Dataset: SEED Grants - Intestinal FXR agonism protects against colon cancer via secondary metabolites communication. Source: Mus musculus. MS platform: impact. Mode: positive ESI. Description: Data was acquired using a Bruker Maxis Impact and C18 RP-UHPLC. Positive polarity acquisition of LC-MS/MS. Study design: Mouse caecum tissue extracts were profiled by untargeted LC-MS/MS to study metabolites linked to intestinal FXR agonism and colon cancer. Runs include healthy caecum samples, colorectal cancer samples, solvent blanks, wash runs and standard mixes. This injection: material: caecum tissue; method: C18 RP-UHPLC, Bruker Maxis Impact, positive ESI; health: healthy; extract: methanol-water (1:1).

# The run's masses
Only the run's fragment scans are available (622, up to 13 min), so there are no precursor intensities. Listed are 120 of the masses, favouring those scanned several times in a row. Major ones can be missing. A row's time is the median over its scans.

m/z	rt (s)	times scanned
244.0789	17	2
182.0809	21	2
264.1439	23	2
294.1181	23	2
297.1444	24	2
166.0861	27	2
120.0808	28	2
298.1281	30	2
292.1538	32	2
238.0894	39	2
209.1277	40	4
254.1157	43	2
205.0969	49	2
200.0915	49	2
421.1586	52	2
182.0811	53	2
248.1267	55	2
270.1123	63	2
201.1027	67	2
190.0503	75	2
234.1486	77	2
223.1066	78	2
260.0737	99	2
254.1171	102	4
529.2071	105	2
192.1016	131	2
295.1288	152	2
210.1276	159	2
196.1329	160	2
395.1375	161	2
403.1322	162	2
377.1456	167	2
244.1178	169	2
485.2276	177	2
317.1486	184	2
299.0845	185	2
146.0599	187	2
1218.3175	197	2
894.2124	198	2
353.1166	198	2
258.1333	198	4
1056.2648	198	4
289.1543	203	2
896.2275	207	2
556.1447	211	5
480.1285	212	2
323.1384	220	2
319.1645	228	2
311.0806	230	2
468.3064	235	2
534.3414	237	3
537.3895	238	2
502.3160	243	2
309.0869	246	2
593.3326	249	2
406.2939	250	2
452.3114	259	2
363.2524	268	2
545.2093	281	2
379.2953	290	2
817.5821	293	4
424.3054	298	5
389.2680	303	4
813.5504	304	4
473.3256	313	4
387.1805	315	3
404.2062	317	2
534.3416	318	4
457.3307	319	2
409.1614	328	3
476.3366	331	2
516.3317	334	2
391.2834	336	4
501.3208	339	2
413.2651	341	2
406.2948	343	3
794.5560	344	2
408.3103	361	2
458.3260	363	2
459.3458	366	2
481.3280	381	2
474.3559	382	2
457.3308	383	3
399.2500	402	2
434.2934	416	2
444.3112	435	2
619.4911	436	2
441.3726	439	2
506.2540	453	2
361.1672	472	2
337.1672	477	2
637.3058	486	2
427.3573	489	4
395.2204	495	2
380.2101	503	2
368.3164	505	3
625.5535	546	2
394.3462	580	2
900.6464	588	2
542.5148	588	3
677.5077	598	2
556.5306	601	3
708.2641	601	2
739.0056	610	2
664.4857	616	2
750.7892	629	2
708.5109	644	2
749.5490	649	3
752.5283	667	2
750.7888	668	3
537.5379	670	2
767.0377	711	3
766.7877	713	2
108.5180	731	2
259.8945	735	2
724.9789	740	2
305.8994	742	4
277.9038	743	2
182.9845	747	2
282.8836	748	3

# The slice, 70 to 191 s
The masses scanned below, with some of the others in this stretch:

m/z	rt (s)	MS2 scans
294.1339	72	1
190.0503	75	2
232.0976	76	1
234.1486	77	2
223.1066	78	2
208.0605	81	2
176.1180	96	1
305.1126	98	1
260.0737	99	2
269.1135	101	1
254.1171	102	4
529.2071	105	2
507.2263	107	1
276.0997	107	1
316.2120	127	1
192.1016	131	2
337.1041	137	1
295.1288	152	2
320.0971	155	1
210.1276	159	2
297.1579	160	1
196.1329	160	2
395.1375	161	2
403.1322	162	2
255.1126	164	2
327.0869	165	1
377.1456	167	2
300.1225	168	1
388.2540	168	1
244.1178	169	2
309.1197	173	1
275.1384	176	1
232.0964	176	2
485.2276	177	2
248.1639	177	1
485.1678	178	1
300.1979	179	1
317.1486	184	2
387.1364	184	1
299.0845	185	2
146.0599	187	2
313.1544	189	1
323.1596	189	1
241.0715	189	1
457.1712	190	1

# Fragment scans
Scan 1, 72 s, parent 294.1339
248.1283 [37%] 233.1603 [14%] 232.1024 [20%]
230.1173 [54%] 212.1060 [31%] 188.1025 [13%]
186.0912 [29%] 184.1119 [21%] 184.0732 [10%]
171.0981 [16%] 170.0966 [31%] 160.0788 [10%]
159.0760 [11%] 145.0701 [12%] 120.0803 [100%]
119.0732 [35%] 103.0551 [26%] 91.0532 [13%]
Ion formula C15H20NO5+; adduct and structure open.
Fragment ions:
248.1283: C14H18NO3+ loss of CH2O2
230.1173: C14H16NO2+ loss of CH2O2 + H2O
212.1060: C14H14NO+
186.0912: C12H12NO+
184.1119: C13H14N+
170.0966: C12H12N+
120.0803: C8H10N+
119.0732: C8H9N+•
103.0551: C8H7+
91.0532: C7H7+

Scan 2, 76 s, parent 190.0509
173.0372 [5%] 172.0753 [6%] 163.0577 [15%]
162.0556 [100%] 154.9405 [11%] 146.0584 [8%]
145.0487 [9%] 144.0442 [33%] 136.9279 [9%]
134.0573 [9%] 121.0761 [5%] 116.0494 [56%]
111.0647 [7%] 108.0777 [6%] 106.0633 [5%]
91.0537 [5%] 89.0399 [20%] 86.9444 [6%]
Losses from the precursor: CO to 162.0556, C2H2O3 to 116.0494. Low-mass fragments fit 116.0494 C8H6N+, 91.0537 C7H7+.

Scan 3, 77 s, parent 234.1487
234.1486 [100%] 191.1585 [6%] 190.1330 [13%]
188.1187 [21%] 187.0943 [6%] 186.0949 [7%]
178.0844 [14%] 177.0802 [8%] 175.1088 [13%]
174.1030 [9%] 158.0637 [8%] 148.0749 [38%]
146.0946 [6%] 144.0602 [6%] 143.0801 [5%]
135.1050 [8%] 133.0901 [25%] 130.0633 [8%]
Ion formula C14H20NO2+; adduct and structure open.

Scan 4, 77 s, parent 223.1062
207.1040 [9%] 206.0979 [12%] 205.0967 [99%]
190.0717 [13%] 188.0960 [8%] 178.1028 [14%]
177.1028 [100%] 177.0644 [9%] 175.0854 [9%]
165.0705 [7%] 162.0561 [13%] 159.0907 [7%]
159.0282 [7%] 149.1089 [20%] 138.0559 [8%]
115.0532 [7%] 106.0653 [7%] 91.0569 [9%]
C11H15N2O3+; most likely C11H14N2O3 as [M+H]+. No structure assigned. A better scan would help confirm this.
Fragment ions:
205.0967: C11H13N2O2+ loss of H2O
177.1028: C10H13N2O+ loss of CH2O2
159.0907: C10H11N2+ loss of CH2O2 + H2O
115.0532: C9H7+
106.0653: C7H8N+

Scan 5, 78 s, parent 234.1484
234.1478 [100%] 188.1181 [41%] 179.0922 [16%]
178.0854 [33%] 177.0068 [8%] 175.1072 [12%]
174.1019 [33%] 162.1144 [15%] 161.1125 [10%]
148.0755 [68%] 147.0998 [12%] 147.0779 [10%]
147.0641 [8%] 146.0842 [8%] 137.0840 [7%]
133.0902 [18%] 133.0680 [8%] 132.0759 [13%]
Ion formula C14H20NO2+; adduct and structure open.

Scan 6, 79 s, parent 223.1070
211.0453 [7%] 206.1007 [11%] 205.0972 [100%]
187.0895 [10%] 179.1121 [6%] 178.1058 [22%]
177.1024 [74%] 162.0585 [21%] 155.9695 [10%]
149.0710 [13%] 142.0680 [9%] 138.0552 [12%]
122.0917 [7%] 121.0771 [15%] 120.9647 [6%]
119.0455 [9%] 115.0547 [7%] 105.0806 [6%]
C11H15N2O3+; most likely C11H14N2O3 as [M+H]+. No structure assigned.
Fragment ions:
205.0972: C11H13N2O2+ loss of H2O
177.1024: C10H13N2O+ loss of CH2O2
149.0710: C8H9N2O+ loss of C3H6O2
138.0552: C7H8NO2+ loss of C4H7NO
119.0455: C3H7N2O3+
115.0547: C9H7+

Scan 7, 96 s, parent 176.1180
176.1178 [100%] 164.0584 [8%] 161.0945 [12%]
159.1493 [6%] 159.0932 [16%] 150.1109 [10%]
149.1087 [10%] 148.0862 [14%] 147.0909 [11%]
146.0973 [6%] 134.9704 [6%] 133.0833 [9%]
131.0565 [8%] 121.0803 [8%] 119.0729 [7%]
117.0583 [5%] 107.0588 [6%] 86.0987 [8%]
C10H14N3+; most likely C10H13N3 as [M+H]+. No structure assigned.

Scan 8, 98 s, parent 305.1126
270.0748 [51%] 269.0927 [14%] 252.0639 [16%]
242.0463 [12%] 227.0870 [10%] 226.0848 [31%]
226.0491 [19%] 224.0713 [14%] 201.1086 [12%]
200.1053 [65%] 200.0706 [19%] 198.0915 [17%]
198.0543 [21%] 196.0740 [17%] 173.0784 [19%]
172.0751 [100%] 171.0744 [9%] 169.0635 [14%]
Losses from the precursor: H2O + NH3 to 270.0748, 2 H2O to 269.0927.

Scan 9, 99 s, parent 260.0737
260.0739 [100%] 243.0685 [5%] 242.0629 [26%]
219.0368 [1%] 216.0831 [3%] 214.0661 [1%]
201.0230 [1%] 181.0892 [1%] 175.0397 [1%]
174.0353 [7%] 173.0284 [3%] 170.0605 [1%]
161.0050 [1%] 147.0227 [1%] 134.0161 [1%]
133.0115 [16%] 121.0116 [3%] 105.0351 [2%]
C14H14NO2S+; most likely C14H13NO2S as [M+H]+. No structure assigned. A better scan would help confirm this.
Fragment ions:
260.0739: C14H14NO2S+ (precursor)
242.0629: C14H12NOS+ loss of H2O
216.0831: C13H14NS+ loss of CO2
173.0284: C10H7NS+•
170.0605: C11H8NO+ loss of C3H6OS
161.0050: C9H5OS+ loss of C5H9NO
133.0115: C8H5S+

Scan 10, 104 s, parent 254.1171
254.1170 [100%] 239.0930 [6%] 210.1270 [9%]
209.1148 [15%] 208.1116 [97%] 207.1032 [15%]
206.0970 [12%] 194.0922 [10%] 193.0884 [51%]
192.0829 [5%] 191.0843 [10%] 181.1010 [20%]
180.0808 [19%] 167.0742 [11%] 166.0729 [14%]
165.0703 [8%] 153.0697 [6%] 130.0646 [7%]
Ion formula C16H16NO2+; adduct and structure open.
Fragment ions:
254.1170: C16H16NO2+ (precursor)
210.1270: C15H16N+ loss of CO2
208.1116: C15H14N+ loss of CH2O2
207.1032: C15H13N+•
206.0970: C15H12N+ loss of CH4O2
193.0884: C14H11N+•
181.1010: C14H13+ loss of C2H3NO2
180.0808: C13H10N+ loss of C3H6O2
165.0703: C13H9+ loss of C3H7NO2
153.0697: C12H9+
130.0646: C9H8N+

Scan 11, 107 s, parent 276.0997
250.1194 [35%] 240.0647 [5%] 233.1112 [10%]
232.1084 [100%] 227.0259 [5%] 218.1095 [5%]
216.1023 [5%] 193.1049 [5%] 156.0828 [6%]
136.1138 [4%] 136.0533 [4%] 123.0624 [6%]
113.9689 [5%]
C16H15NNaO2+; most likely C16H15NO2 as [M+Na]+. No structure assigned. This ion alone may not settle the call.
Fragment ions:
232.1084: C15H15NNa+ loss of CO2
216.1023: C13H14NO2+ loss of C3HNa

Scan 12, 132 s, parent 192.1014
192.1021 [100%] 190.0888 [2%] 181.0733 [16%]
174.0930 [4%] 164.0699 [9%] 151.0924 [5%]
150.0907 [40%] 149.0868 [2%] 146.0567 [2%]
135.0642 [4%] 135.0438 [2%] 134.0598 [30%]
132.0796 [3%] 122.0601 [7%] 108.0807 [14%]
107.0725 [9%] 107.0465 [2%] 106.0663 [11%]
Ion formula C11H14NO2+; adduct and structure open.
Fragment ions:
192.1021: C11H14NO2+ (precursor)
164.0699: C9H10NO2+ loss of C2H4
150.0907: C9H12NO+ loss of C2H2O
135.0438: C8H7O2+ loss of C3H7N
134.0598: C8H8NO+ loss of C3H6O
122.0601: C7H8NO+ loss of C4H6O
108.0807: C7H10N+ loss of C4H4O2
107.0725: C7H9N+•

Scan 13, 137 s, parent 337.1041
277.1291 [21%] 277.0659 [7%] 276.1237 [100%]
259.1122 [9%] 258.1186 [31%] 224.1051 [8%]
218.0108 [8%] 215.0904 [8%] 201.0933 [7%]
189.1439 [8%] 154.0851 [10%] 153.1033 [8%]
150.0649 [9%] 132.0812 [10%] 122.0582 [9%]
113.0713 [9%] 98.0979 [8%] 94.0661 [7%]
Low-mass fragments fit 132.0812 C9H10N+, 113.0713 C5H9N2O+.

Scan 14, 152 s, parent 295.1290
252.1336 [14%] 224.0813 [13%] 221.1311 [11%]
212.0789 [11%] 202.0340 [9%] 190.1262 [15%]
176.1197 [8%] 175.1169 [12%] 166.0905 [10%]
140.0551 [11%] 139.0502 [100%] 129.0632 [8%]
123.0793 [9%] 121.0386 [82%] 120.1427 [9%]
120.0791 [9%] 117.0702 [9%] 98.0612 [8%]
C14H19N2O5+; most likely C14H18N2O5 as [M+H]+. No structure assigned.
Fragment ions:
212.0789: C9H12N2O4+•
139.0502: C6H7N2O2+
121.0386: C6H5N2O+
117.0702: C9H9+
Chance of each structure for C14H18N2O5 [M+H]+:
Glutamylphenylalanine, NC(CCC(=O)NC(Cc1ccccc1)C(=O)O)C(=O)O: 0.08
CCOC(=O)CCC(=O)Nc1ccncc1C(=O)OCC: 0.04
something else: 0.88

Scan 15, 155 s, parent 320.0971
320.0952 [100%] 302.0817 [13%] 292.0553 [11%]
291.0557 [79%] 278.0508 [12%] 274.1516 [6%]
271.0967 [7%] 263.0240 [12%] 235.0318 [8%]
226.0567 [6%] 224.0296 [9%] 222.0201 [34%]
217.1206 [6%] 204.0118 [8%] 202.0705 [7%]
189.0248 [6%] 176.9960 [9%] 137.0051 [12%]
Losses from the precursor: C3H6 to 278.0508.

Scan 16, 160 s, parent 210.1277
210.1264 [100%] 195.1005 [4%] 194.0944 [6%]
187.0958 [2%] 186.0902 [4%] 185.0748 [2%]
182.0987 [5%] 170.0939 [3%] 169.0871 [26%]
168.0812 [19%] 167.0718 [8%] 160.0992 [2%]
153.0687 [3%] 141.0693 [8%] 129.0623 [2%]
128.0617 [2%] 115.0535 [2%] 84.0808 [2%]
Ion formula C15H16N+; adduct and structure open. A better scan would help confirm this.

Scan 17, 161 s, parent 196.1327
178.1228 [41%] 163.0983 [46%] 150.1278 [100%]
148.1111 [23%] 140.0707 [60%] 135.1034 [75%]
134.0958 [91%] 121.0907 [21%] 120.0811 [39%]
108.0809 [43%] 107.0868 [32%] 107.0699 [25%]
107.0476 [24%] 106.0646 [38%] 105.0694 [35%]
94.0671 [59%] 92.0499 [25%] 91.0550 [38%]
Ion formula C11H18NO2+; adduct and structure open.
Fragment ions:
178.1228: C11H16NO+ loss of H2O
163.0983: C10H13NO+•
150.1278: C10H16N+ loss of CH2O2
148.1111: C10H14N+ loss of CH4O2
140.0707: C7H10NO2+ loss of C4H8
135.1034: C9H13N+•
134.0958: C9H12N+ loss of C2H6O2
120.0811: C8H10N+ loss of C3H8O2
108.0809: C7H10N+ loss of C4H8O2
106.0646: C7H8N+ loss of C4H10O2
105.0694: C8H9+ loss of C3H9NO2
92.0499: C6H6N+
91.0550: C7H7+

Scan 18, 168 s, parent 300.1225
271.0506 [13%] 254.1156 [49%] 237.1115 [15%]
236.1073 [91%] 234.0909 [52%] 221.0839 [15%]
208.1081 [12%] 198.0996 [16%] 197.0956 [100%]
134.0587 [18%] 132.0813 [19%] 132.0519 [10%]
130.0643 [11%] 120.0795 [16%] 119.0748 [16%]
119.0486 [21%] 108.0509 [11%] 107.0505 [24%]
C17H18NO4+; most likely C17H17NO4 as [M+H]+. No structure assigned.
Fragment ions:
236.1073: C16H14NO+ loss of CH2O2 + H2O
234.0909: C16H12NO+
221.0839: C15H11NO+•
197.0956: C14H13O+
132.0813: C9H10N+
130.0643: C9H8N+
119.0486: C8H7O+

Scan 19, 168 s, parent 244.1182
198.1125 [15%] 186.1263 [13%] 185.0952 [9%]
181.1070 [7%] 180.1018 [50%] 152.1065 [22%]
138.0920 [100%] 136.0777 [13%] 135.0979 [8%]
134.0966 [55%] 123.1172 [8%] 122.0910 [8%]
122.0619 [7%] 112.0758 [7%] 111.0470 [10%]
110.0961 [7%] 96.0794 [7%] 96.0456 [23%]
C11H18NO5+; most likely C11H17NO5 as [M+H]+. No structure assigned.
Fragment ions:
198.1125: C10H16NO3+ loss of CH2O2
180.1018: C10H14NO2+ loss of CH2O2 + H2O
152.1065: C9H14NO+ loss of C2H4O4
138.0920: C8H12NO+
134.0966: C9H12N+
123.1172: C9H15+
112.0758: C6H10NO+
110.0961: C7H12N+

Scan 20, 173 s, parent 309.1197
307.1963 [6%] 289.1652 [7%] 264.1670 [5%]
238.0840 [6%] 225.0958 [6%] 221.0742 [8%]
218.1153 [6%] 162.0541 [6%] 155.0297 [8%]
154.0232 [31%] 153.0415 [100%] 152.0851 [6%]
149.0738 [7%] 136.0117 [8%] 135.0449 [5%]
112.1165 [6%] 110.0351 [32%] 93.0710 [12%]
Tentative composition C16H18N2NaO3+. This ion alone may not settle the call.
Fragment ions:
238.0840: C13H13NNaO2+ loss of C3H5NO
162.0541: C9H8NO2+
153.0415: C8H6N2Na+
135.0449: C8H7O2+
110.0351: C6H6O2+•

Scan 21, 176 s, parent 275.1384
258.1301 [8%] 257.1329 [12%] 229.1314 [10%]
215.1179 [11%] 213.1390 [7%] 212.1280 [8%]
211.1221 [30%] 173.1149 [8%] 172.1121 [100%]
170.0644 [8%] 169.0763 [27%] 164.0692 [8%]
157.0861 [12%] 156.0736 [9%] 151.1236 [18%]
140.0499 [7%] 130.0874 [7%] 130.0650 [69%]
C15H19N2O3+; most likely C15H18N2O3 as [M+H]+. No structure assigned.
Fragment ions:
215.1179: C13H15N2O+ loss of C2H4O2
213.1390: C14H17N2+ loss of CH2O3
211.1221: C14H15N2+ loss of CH2O2 + H2O
172.1121: C12H14N+
169.0763: C11H9N2+
157.0861: C8H13O3+
151.1236: C9H15N2+
140.0499: C10H6N+
130.0650: C9H8N+

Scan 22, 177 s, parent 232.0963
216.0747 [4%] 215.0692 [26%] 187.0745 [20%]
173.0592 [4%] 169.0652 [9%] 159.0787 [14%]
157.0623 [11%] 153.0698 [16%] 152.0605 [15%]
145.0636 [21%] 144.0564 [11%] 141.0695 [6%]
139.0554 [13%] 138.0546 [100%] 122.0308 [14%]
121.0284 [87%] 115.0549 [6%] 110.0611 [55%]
C13H14NO3+; most likely C13H13NO3 as [M+H]+. No structure assigned.
Fragment ions:
215.0692: C13H11O3+ loss of NH3
187.0745: C12H11O2+ loss of CH3NO
173.0592: C11H9O2+ loss of C2H5NO
169.0652: C12H9O+ loss of CH5NO2
153.0698: C12H9+ loss of CH5NO3
144.0564: C10H8O+•
141.0695: C11H9+ loss of C2H5NO3
138.0546: C7H8NO2+ loss of C6H6O
121.0284: C7H5O2+
115.0549: C9H7+
Chance of each structure for C13H13NO3 [M+H]+:
O=C1NCCC=C1CC(=O)c1ccc(O)cc1: 0.33
O=C1OC(c2ccc(O)cc2)C2=C1NCCC2: 0.03
something else: 0.64

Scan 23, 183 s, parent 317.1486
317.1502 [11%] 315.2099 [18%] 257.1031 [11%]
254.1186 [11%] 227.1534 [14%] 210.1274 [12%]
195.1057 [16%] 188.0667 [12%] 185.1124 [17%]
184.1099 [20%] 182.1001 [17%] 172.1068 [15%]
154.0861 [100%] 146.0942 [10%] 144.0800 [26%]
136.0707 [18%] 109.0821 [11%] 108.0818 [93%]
Tentative composition C17H21N2O4+. A better scan would help confirm this.

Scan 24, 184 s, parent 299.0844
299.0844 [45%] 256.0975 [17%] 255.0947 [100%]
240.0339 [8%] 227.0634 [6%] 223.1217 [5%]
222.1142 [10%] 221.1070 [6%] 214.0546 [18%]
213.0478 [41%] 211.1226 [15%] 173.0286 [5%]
Tentative composition C16H15N2O2S+.
Fragment ions:
299.0844: C16H15N2O2S+ (precursor)
255.0947: C15H15N2S+ loss of CO2
227.0634: C13H11N2S+ loss of C3H4O2
223.1217: C15H15N2+ loss of CO2S
222.1142: C15H14N2+•
221.1070: C15H13N2+ loss of CH2O2S
214.0546: C12H10N2S+•
213.0478: C12H9N2S+ loss of C4H6O2
211.1226: C14H15N2+ loss of C2O2S

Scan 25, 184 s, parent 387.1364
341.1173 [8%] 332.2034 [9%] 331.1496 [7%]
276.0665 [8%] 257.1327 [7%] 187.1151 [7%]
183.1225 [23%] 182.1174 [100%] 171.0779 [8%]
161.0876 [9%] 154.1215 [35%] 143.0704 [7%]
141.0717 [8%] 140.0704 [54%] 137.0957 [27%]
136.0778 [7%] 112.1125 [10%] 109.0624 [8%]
Low-mass fragments fit 143.0704 C7H11O3+, 140.0704 C7H10NO2+, 112.1125 C7H14N+.

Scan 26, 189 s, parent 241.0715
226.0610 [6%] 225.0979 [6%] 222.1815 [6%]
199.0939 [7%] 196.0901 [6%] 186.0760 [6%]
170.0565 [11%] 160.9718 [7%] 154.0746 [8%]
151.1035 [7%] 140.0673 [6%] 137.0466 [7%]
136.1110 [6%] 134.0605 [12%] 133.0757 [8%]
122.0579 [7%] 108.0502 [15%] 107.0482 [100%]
Low-mass fragments fit 133.0757 C8H9N2+. Ranked ion formulas (unconfirmed): C12H9N4O2+, score 0.09.

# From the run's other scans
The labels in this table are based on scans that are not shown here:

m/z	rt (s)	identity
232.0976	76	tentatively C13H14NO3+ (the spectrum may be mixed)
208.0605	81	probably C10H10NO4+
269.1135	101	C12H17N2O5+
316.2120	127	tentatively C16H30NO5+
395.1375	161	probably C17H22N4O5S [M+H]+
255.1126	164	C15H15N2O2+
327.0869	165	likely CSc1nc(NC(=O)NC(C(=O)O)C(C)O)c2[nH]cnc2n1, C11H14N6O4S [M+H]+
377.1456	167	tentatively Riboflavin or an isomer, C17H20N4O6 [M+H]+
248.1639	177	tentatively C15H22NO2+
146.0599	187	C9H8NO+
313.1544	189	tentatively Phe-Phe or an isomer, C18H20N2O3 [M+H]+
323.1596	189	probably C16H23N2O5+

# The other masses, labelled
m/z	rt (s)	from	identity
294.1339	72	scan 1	C15H20NO5+
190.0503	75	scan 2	unlabelled
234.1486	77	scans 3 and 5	probably C14H20NO2+
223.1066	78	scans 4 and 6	probably C11H14N2O3 [M+H]+
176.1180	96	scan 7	probably C10H13N3 [M+H]+
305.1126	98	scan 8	unlabelled
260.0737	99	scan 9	probably C14H13NO2S [M+H]+
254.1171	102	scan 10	C16H16NO2+
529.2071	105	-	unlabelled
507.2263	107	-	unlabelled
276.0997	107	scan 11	probably C16H15NO2 [M+Na]+
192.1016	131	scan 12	C11H14NO2+
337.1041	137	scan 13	unlabelled
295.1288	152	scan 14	probably C14H18N2O5 [M+H]+
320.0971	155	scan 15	unlabelled
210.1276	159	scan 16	probably C15H16N+
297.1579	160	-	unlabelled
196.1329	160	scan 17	C11H18NO2+
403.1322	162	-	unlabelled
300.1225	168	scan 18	probably C17H17NO4 [M+H]+
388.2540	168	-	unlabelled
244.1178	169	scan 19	probably C11H17NO5 [M+H]+
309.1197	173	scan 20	tentatively C16H18N2NaO3+
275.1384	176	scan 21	probably C15H18N2O3 [M+H]+
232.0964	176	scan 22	probably C13H13NO3 [M+H]+
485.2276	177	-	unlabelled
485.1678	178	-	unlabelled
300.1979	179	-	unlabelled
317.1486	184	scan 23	tentatively C17H21N2O4+
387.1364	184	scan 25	unlabelled
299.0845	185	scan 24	tentatively C16H15N2O2S+
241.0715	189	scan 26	unlabelled
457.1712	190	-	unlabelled